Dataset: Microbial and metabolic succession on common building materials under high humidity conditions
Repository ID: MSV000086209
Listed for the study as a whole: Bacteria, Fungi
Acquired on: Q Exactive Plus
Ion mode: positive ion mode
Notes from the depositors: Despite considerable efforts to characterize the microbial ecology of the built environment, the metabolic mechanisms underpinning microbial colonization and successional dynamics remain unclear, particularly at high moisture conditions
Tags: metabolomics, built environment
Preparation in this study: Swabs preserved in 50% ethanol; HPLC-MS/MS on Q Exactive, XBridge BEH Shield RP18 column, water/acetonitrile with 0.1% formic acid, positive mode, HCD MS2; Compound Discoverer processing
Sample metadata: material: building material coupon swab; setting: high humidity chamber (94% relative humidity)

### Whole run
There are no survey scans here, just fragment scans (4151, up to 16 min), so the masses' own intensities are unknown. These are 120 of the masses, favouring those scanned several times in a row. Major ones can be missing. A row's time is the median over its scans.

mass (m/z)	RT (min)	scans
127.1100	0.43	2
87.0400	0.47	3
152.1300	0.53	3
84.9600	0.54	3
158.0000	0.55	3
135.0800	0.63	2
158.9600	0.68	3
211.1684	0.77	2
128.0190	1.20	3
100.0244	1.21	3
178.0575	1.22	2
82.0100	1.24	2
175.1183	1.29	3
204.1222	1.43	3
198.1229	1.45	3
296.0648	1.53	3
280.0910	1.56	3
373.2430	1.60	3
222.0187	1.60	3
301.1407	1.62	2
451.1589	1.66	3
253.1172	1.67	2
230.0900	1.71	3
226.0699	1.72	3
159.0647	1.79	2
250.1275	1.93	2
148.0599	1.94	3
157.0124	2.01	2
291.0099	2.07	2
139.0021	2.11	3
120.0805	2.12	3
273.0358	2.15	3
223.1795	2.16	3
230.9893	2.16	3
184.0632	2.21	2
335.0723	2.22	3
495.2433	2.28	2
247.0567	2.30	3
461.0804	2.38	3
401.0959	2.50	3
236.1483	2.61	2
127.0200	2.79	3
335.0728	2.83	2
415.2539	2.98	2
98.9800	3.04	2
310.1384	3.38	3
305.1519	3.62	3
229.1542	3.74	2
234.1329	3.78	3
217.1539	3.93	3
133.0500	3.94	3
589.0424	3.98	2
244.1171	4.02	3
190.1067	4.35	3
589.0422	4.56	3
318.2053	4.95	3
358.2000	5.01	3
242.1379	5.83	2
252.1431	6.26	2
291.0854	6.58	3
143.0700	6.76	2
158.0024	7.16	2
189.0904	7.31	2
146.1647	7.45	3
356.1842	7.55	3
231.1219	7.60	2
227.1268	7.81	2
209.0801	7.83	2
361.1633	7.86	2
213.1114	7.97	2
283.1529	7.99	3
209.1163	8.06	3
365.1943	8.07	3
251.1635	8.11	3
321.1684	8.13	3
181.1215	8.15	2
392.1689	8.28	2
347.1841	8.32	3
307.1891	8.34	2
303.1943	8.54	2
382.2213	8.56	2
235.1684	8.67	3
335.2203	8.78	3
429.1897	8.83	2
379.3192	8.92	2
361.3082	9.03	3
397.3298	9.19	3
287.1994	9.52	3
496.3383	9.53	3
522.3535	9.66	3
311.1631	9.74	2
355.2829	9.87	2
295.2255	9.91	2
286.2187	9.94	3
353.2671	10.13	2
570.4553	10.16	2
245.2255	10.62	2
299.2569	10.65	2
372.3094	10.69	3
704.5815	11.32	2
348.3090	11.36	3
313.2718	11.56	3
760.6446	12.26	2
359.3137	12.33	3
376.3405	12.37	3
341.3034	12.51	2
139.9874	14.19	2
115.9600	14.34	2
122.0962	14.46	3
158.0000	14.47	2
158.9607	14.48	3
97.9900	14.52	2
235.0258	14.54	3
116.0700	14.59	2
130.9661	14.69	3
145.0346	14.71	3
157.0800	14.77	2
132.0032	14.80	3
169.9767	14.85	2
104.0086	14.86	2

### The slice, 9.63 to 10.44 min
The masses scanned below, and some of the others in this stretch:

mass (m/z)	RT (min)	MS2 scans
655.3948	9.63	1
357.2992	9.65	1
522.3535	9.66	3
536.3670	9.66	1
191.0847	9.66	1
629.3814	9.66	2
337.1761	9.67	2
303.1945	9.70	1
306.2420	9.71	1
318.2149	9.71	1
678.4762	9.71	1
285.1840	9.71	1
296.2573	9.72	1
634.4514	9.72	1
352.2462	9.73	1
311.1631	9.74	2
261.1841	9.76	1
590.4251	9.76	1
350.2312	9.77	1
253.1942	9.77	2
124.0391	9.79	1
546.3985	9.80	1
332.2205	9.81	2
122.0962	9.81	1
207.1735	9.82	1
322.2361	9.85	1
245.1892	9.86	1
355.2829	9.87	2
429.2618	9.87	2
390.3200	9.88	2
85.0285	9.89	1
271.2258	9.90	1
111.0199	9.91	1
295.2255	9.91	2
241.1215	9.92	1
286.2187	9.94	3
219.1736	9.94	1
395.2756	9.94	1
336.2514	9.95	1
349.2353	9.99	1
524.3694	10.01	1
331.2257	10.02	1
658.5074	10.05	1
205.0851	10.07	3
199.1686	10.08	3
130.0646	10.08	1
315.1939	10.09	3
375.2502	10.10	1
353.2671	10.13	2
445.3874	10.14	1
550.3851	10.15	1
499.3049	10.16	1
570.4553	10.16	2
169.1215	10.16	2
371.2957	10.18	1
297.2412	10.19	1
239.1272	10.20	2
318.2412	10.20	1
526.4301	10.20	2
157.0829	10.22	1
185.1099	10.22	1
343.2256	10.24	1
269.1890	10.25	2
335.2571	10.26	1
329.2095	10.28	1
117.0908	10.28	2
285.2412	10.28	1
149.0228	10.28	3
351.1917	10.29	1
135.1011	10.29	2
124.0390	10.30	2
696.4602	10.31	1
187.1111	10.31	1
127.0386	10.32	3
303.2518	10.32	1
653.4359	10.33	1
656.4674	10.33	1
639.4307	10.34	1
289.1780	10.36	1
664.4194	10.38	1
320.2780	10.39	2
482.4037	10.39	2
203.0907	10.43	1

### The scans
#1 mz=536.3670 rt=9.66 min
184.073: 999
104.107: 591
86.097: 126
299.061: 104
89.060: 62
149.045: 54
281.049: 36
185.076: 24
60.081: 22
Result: [M+H]+ of LPC 19:1, C27H54NO7P (rule-based lipid annotation).

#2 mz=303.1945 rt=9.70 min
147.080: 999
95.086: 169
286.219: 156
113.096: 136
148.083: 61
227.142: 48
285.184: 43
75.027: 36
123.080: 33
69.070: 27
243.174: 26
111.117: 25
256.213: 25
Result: Fragments: 147.080 C10H11O+, 95.086 C7H11+. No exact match. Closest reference: 5'-Carboxy-alpha-chromanol, Cc1c(C)c2c(c(C)c1O)CCC(C)(CCCC(C)C(=O)O)O2 ([M+H]+ 321.2060), shifted by -18.0106 (-H2O). Ion formula C19H27O3+. The link is tentative.

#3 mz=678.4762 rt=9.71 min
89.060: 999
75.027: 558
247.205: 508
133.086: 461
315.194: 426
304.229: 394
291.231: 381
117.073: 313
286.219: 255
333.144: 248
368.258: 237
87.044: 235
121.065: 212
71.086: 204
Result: Fragment formulas: 315.194 C20H27O3+, 247.205 C17H27O+, 133.086 C6H13O3+, 89.060 C4H9O2+. Ion formula C35H68NO11+; adduct and structure open. (p = 0.91)

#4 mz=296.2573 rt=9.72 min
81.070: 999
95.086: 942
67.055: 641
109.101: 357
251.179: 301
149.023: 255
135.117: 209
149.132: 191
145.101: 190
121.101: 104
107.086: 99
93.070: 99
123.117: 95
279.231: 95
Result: Tentatively the lipid FA 16:3 ethyl ester (C18H30O2, [M+NH4]+). (p = 0.50)

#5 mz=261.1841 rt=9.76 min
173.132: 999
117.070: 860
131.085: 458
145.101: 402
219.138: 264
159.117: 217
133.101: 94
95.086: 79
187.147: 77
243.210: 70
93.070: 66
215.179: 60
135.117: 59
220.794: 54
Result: Likely formula C17H24O2 ([M+H]+, ion C17H25O2+). (p = 0.78)

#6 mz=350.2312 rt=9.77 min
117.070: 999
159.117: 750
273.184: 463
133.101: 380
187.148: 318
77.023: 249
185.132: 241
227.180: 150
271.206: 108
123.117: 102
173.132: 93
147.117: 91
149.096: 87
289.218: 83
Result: Likely formula C20H28O4 ([M+NH4]+, ion C20H32NO4+). (p = 0.84).
Ranked candidates for C20H28O4 [M+NH4]+:
C=CC(O)C#CC#CC(O)C=CCCCCCCCCOC(C)=O: 0.07
CC(C)c1ccc2c(c1)C(OO)CC1C(C)(C(=O)O)CCCC21C: 0.03
other: 0.90

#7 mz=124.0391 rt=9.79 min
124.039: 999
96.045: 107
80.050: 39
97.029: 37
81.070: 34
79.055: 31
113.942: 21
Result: Losses from the precursor: HCN to 97.029, CO to 96.045, CO2 to 80.050. Likely formula C6H5NO2 ([M+H]+, ion C6H6NO2+). (p = 0.89).
Ranked candidates for C6H5NO2 [M+H]+:
nicotinic acid, O=C(O)c1cccnc1: 0.33
Isonicotinic acid, O=C(O)c1ccncc1: 0.07
other: 0.60

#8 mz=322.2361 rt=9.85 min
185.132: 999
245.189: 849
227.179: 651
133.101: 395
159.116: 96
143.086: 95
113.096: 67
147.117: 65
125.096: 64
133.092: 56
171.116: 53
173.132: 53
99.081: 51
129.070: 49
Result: Assigned product ions: 245.189 C17H25O+, 227.179 C17H23+. Best ion formula, uncertain: C19H32NO3+. (p = 0.87)

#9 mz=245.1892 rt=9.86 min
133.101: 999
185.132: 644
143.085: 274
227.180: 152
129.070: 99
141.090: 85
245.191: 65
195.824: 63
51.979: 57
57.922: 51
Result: Ion formula C17H25O+; adduct and structure open. (p = 0.99)

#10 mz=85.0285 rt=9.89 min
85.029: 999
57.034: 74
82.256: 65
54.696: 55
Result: Losses from the precursor: CO to 57.034. Ion formula C4H5O2+; adduct and structure open. May be an in-source fragment.

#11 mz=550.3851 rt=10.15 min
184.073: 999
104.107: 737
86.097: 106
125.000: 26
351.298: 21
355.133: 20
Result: [M+H]+ of LPC 20:1, C28H56NO7P (rule-based lipid annotation).

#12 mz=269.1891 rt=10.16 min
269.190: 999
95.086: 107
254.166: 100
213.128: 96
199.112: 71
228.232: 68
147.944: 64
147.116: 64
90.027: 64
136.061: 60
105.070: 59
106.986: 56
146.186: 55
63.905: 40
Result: Ion formula C19H25O+; adduct and structure open. (p = 0.92)

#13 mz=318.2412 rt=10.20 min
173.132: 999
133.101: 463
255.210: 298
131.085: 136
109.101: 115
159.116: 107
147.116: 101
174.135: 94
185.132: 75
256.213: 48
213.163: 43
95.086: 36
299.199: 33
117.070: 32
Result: [M+NH4]+ of C20H28O2; a weak lead is dehydroabietic acid, CC(C)c1ccc2c(c1)CCC1C(C)(C(=O)O)CCCC21C or something close to it. (p = 0.54).
Ranked candidates for C20H28O2 [M+NH4]+:
dehydroabietic acid, CC(C)c1ccc2c(c1)CCC1C(C)(C(=O)O)CCCC21C: 0.33
CC(C)c1ccc2c(c1)CCC1C(C)(OC=O)CCCC21C: 0.11
CC(C)c1ccc2c(c1)CCC1C2(C)CCC(O)C1(C)C=O: 0.03
other: 0.53

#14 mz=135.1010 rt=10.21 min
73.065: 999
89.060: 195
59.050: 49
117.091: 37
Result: Peaks explained: 89.060 C4H9O2+, 73.065 C4H9O+. Ion formula C6H15O3+; adduct and structure open. (p = 1.00) Class: Organooxygen compounds.

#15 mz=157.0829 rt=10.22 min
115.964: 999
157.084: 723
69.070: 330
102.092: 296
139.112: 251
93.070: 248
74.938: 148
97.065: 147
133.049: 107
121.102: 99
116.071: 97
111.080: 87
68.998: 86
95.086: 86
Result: Ion formula C6H14NaO3+; adduct and structure open. Another ion of the same compound would help confirm this. Some main peaks are unassigned, so the spectrum may be mixed.

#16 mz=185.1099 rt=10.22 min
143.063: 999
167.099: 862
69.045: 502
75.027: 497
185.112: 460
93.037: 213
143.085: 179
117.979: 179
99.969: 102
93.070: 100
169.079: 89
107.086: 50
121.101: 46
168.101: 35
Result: Losses from the precursor: H2O to 167.099, C3H6 to 143.063. Low-mass fragments fit 107.086 C8H11+, 93.070 C7H9+, 69.045 C3H5N2+. No confident formula. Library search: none.

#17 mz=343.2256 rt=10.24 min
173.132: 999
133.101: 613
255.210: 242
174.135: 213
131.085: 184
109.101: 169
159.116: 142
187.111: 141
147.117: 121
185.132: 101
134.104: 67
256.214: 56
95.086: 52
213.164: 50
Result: Likely formula C22H30O3 ([M+H]+, ion C22H31O3+). (p = 0.96). Class: Prenol lipids.
Ranked candidates for C22H30O3 [M+H]+:
CC(=O)OC(=O)C1(C)CCCC2(C)c3ccc(C(C)C)cc3CCC12 (in silico): 0.09
CC(=O)c1cc2c(cc1C(C)C)C1(C)CCCC(C)(C(=O)O)C1CC2: 0.08
COC(=O)C1(C)CCCC2(C)c3cc(C=O)c(C(C)C)cc3CCC12: 0.08
other: 0.75

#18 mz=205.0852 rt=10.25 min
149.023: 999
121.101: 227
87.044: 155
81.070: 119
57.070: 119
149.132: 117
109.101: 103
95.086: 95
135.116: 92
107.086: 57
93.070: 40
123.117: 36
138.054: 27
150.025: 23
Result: Ion formula C12H13O3+; adduct and structure open. (p = 1.00) Class: Benzene and substituted derivatives.

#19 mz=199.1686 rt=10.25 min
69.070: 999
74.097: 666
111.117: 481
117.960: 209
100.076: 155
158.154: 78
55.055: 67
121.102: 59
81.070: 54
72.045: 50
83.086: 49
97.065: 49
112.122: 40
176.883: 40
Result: Likely formula C12H22O2 ([M+H]+, ion C12H23O2+). (p = 0.96)

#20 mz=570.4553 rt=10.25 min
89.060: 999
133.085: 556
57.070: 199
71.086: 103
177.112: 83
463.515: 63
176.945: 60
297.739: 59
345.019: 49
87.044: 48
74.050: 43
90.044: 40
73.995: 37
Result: Likely formula C29H60O9 ([M+NH4]+, ion C29H64NO9+). (p = 0.91). Class: Organooxygen compounds.
Ranked candidates for C29H60O9 [M+NH4]+:
CCCCCCCCCCCC(C)OCCOCCOCCOCCOCCOCCOCCOCCO: 0.26
CCCCCCCCCCCCCOCCOCCOCCOCCOCCOCCOCCOCCO: 0.14
CCCCCCCCCCC(CC)OCCOCCOCCOCCOCCOCCOCCOCCO (in silico): 0.04
CCCCCCC(CCCCCC)OCCOCCOCCOCCOCCOCCOCCOCCO (in silico): 0.03
other: 0.53

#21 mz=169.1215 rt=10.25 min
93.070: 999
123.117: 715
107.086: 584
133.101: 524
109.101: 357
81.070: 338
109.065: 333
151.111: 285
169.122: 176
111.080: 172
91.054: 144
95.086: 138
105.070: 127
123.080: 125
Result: Ion formula C10H17O2+; adduct and structure open. (p = 1.00)

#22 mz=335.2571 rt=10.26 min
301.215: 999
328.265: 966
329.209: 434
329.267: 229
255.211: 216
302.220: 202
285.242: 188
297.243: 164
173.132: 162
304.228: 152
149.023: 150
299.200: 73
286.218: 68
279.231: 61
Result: Best ion formula, uncertain: C21H35O3+. Some main peaks are unassigned, so the spectrum may be mixed.

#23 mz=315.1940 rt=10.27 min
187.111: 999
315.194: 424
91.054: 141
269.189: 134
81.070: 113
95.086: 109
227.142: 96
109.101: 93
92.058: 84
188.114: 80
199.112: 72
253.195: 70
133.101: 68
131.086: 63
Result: Neutral losses: CH2O2 (formic acid (or H2O + CO)) to 269.189. C20H26O3, [M+H]+: 1,4a-dimethyl-9-oxo-7-propan-2-yl-3,4,10,10a-tetrahydro-2H-phenanthrene-1-carboxylic acid or an isomer (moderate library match). CC(C)c1ccc2c(c1)C(=O)CC1C(C)(C(=O)O)CCCC21C. Belongs to Prenol lipids.

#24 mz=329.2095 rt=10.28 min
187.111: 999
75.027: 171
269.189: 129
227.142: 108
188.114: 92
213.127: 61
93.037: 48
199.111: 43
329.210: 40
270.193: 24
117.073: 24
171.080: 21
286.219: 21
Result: Losses from the precursor: C2H4O2 to 269.189. Assigned product ions: 269.189 C19H25O+, 187.111 C13H15O+. [M+H]+ of C21H28O3; a weak lead is methyl 7-oxodehydroabietate, COC(=O)C1(C)CCCC2(C)c3ccc(C(C)C)cc3C(=O)CC12 or something close to it. (p = 0.51). Class: Prenol lipids.
Ranked candidates for C21H28O3 [M+H]+:
methyl 7-oxodehydroabietate, COC(=O)C1(C)CCCC2(C)c3ccc(C(C)C)cc3C(=O)CC12: 0.41
COC(=O)C1(C)CCCC2(C)c3cc(O)c(C(C)C)cc3C=CC12: 0.09
C=C(C)c1cc(O)cc2c1CCC1C(C)(C(=O)OC)CCCC21C: 0.07
other: 0.43

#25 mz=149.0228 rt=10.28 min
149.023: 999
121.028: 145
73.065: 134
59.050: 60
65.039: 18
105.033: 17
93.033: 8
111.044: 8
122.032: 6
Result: Losses from the precursor: CO to 121.028, CO2 to 105.033. Peaks explained: 121.028 C7H5O2+, 105.033 C7H5O+, 93.033 C6H5O+, 65.039 C5H5+. Ion formula C8H5O3+; adduct and structure open. May be an in-source fragment.

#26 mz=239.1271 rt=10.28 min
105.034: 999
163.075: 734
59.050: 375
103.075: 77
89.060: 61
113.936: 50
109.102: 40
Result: Likely formula C13H18O4 ([M+H]+, ion C13H19O4+). (p = 0.99).
Ranked candidates for C13H18O4 [M+H]+:
2-[2-(2-methoxyethoxy)ethoxy]-1-phenylethanone, COCCOCCOCC(=O)c1ccccc1: 0.14
1-(2-hydroxypropoxy)propan-2-yl benzoate, CC(O)COCC(C)OC(=O)c1ccccc1: 0.09
other: 0.77

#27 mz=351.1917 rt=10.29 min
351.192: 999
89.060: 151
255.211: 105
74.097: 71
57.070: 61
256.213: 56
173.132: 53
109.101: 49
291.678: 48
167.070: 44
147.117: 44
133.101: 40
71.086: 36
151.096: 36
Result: Appears at about the same time as scan 24, and the two masses fit one molecule, C21H28O3, as [M+H]+ there and [M+Na]+ here. That would make the ion C21H28NaO3+.

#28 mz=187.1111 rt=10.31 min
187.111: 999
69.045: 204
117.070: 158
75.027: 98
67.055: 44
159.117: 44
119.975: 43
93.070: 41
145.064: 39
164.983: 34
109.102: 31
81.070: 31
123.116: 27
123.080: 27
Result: Losses from the precursor: CO to 159.117, C3H6 to 145.064. Best ion formula, uncertain: C13H15O+. May be an in-source fragment.

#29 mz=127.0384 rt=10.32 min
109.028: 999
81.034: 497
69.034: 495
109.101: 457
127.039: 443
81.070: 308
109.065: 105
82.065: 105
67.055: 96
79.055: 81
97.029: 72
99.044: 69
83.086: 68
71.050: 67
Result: Losses from the precursor: H2O to 109.028, CH2O2 to 81.034. Assigned ions: 109.028 C6H5O2+, 97.029 C5H5O2+, 81.034 C5H5O+, 69.034 C4H5O+. Best ion formula, uncertain: C6H7O3+. (p = 0.90)

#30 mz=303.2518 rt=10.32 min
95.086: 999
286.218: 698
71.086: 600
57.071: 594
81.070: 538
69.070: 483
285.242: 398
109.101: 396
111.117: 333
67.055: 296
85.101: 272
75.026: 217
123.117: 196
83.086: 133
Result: Fragment formulas: 95.086 C7H11+, 71.086 C5H11+, 57.071 C4H9+. MG 14:0, C17H34O4, [M+H]+ (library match). The spectrum gives chain length, not branching or attachment site. Class: monoacylglycerol.

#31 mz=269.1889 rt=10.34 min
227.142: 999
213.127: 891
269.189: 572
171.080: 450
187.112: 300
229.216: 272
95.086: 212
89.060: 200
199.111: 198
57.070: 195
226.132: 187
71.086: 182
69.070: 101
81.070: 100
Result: Ion formula C19H25O+; adduct and structure open. (p = 1.00)

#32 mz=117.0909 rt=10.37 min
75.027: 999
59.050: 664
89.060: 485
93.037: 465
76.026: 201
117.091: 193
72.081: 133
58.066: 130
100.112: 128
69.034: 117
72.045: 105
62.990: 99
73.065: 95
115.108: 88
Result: Losses from the precursor: C2H4 to 89.060. Ion formula C6H13O2+; adduct and structure open. A better scan would help confirm this. Some main peaks are unassigned, so the spectrum may be mixed.

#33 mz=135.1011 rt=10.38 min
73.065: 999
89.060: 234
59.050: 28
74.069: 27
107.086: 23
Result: Ion formula C6H15O3+; adduct and structure open. (p = 1.00) Class: Organooxygen compounds.

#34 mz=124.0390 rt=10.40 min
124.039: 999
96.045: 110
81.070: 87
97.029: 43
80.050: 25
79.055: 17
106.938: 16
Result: Losses from the precursor: HCN to 97.029, CO to 96.045, CO2 to 80.050. Assigned ions: 97.029 C5H5O2+, 96.045 C5H6NO+, 80.050 C5H6N+. Likely formula C6H5NO2 ([M+H]+, ion C6H6NO2+). (p = 0.88).
Ranked candidates for C6H5NO2 [M+H]+:
nicotinic acid, O=C(O)c1cccnc1: 0.33
Isonicotinic acid, O=C(O)c1ccncc1: 0.07
other: 0.60

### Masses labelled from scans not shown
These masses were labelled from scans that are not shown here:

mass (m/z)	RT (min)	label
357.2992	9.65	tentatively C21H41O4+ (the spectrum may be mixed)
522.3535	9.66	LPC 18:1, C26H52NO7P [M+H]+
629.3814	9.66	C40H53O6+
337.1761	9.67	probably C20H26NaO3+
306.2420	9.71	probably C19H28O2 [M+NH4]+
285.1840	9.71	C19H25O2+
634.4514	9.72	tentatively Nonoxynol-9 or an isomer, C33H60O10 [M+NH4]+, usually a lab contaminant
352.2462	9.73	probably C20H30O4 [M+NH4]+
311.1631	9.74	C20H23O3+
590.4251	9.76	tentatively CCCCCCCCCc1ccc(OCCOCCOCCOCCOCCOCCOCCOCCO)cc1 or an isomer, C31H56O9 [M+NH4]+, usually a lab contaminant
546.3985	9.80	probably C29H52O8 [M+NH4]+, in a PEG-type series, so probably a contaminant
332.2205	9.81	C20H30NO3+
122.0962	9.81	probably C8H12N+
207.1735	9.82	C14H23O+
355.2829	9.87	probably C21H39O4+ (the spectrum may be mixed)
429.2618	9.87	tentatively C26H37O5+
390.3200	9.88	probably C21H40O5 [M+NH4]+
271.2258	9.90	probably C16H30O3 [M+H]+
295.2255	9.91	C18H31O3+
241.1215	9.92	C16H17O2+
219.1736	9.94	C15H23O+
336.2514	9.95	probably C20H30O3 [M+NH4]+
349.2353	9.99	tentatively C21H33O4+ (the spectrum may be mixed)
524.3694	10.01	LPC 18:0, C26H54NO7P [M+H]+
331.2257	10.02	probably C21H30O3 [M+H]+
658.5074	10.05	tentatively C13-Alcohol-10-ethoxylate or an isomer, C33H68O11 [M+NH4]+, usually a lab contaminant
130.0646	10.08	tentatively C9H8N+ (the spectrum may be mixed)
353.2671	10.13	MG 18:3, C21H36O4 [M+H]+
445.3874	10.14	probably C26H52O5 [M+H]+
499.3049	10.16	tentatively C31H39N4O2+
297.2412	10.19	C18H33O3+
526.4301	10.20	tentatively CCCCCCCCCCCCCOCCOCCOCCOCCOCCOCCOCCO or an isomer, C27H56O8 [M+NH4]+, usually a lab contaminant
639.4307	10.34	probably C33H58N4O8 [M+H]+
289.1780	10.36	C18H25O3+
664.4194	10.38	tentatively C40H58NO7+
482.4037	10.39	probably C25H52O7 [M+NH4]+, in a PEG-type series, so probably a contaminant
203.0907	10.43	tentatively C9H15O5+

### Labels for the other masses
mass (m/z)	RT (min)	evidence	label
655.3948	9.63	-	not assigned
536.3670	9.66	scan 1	LPC 19:1, C27H54NO7P [M+H]+
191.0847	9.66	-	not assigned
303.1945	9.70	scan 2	C19H27O3+
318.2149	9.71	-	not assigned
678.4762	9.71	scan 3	C35H68NO11+, in a PEG-type series, so probably a contaminant
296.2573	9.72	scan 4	tentatively FA 16:3 ethyl ester, C18H30O2 [M+NH4]+
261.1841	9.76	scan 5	probably C17H24O2 [M+H]+
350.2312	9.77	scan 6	probably C20H28O4 [M+NH4]+
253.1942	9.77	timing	probably [M+H-2H2O]+ of the molecule that gives 306.2420 (C19H28O2)
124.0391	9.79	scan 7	probably C6H5NO2 [M+H]+
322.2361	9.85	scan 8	tentatively C19H32NO3+
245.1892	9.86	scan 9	C17H25O+
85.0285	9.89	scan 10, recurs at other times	probably C4H5O2+ (perhaps background, or a peak's tail)
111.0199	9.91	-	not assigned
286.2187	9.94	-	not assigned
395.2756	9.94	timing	probably [M+Na]+ of the molecule that gives 390.3200 (C21H40O5)
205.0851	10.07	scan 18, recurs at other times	C12H13O3+ (perhaps background, or a peak's tail)
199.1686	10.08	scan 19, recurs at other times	probably C12H22O2 [M+H]+ (perhaps background, or a peak's tail)
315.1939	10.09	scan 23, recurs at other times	tentatively 1,4a-dimethyl-9-oxo-7-propan-2-yl-3,4,10,10a-tetrahydro-2H-phenanthrene-1-carboxylic acid or an isomer, C20H26O3 [M+H]+ (perhaps background, or a peak's tail)
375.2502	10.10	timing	probably [M+Na]+ of the molecule that gives 353.2671 (MG 18:3)
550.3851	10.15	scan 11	LPC 20:1, C28H56NO7P [M+H]+
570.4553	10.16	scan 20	probably C29H60O9 [M+NH4]+, in a PEG-type series, so probably a contaminant
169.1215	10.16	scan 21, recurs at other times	C10H17O2+ (perhaps background, or a peak's tail)
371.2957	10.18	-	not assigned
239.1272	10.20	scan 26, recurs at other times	probably C13H18O4 [M+H]+ (perhaps background, or a peak's tail)
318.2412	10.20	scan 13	tentatively dehydroabietic acid or an isomer, C20H28O2 [M+NH4]+
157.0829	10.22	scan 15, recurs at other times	probably C6H14NaO3+ (the spectrum may be mixed) (perhaps background, or a peak's tail)
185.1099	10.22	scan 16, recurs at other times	not assigned (perhaps background, or a peak's tail)
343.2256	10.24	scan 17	probably C22H30O3 [M+H]+
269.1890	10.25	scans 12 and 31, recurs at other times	C19H25O+ (perhaps background, or a peak's tail)
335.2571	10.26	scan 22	tentatively C21H35O3+ (the spectrum may be mixed)
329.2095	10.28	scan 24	tentatively methyl 7-oxodehydroabietate or an isomer, C21H28O3 [M+H]+
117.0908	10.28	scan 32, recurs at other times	probably C6H13O2+ (the spectrum may be mixed) (perhaps background, or a peak's tail)
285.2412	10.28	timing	probably [M+H-H2O]+ of the molecule that gives 303.2518 (putatively MG 14:0)
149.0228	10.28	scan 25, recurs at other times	probably C8H5O3+ (perhaps background, or a peak's tail)
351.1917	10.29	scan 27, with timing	probably [M+Na]+ of the molecule that gives 329.2095 (tentatively methyl 7-oxodehydroabietate or an isomer)
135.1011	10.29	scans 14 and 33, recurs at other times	C6H15O3+ (perhaps background, or a peak's tail)
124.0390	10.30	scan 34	probably C6H5NO2 [M+H]+
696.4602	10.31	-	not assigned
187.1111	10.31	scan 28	tentatively C13H15O+
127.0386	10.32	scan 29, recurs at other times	tentatively C6H7O3+ (perhaps background, or a peak's tail)
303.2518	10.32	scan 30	putatively MG 14:0, C17H34O4 [M+H]+
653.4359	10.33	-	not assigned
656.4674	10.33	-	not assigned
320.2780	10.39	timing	probably [M+NH4]+ of the molecule that gives 303.2518 (putatively MG 14:0)

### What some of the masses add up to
- At 9.71 min, 2 masses probably come from one molecule, C19H28O2: 306.2420 [M+NH4]+ and 253.1942 [M+H-2H2O]+.
- At 9.88 min, 2 masses probably come from one molecule, C21H40O5: 390.3200 [M+NH4]+ and 395.2756 [M+Na]+.
- At 10.13 min, 2 masses probably come from one molecule, MG 18:3 (C21H36O4): 353.2671 [M+H]+ and 375.2502 [M+Na]+.
- At 10.28 min, 2 masses probably come from one molecule, tentatively methyl 7-oxodehydroabietate or an isomer (C21H28O3): 329.2095 [M+H]+ and 351.1917 [M+Na]+.
- At 10.32 min, 3 masses probably come from one molecule, putatively MG 14:0 (C17H34O4): 303.2518 [M+H]+, 320.2780 [M+NH4]+ and 285.2412 [M+H-H2O]+.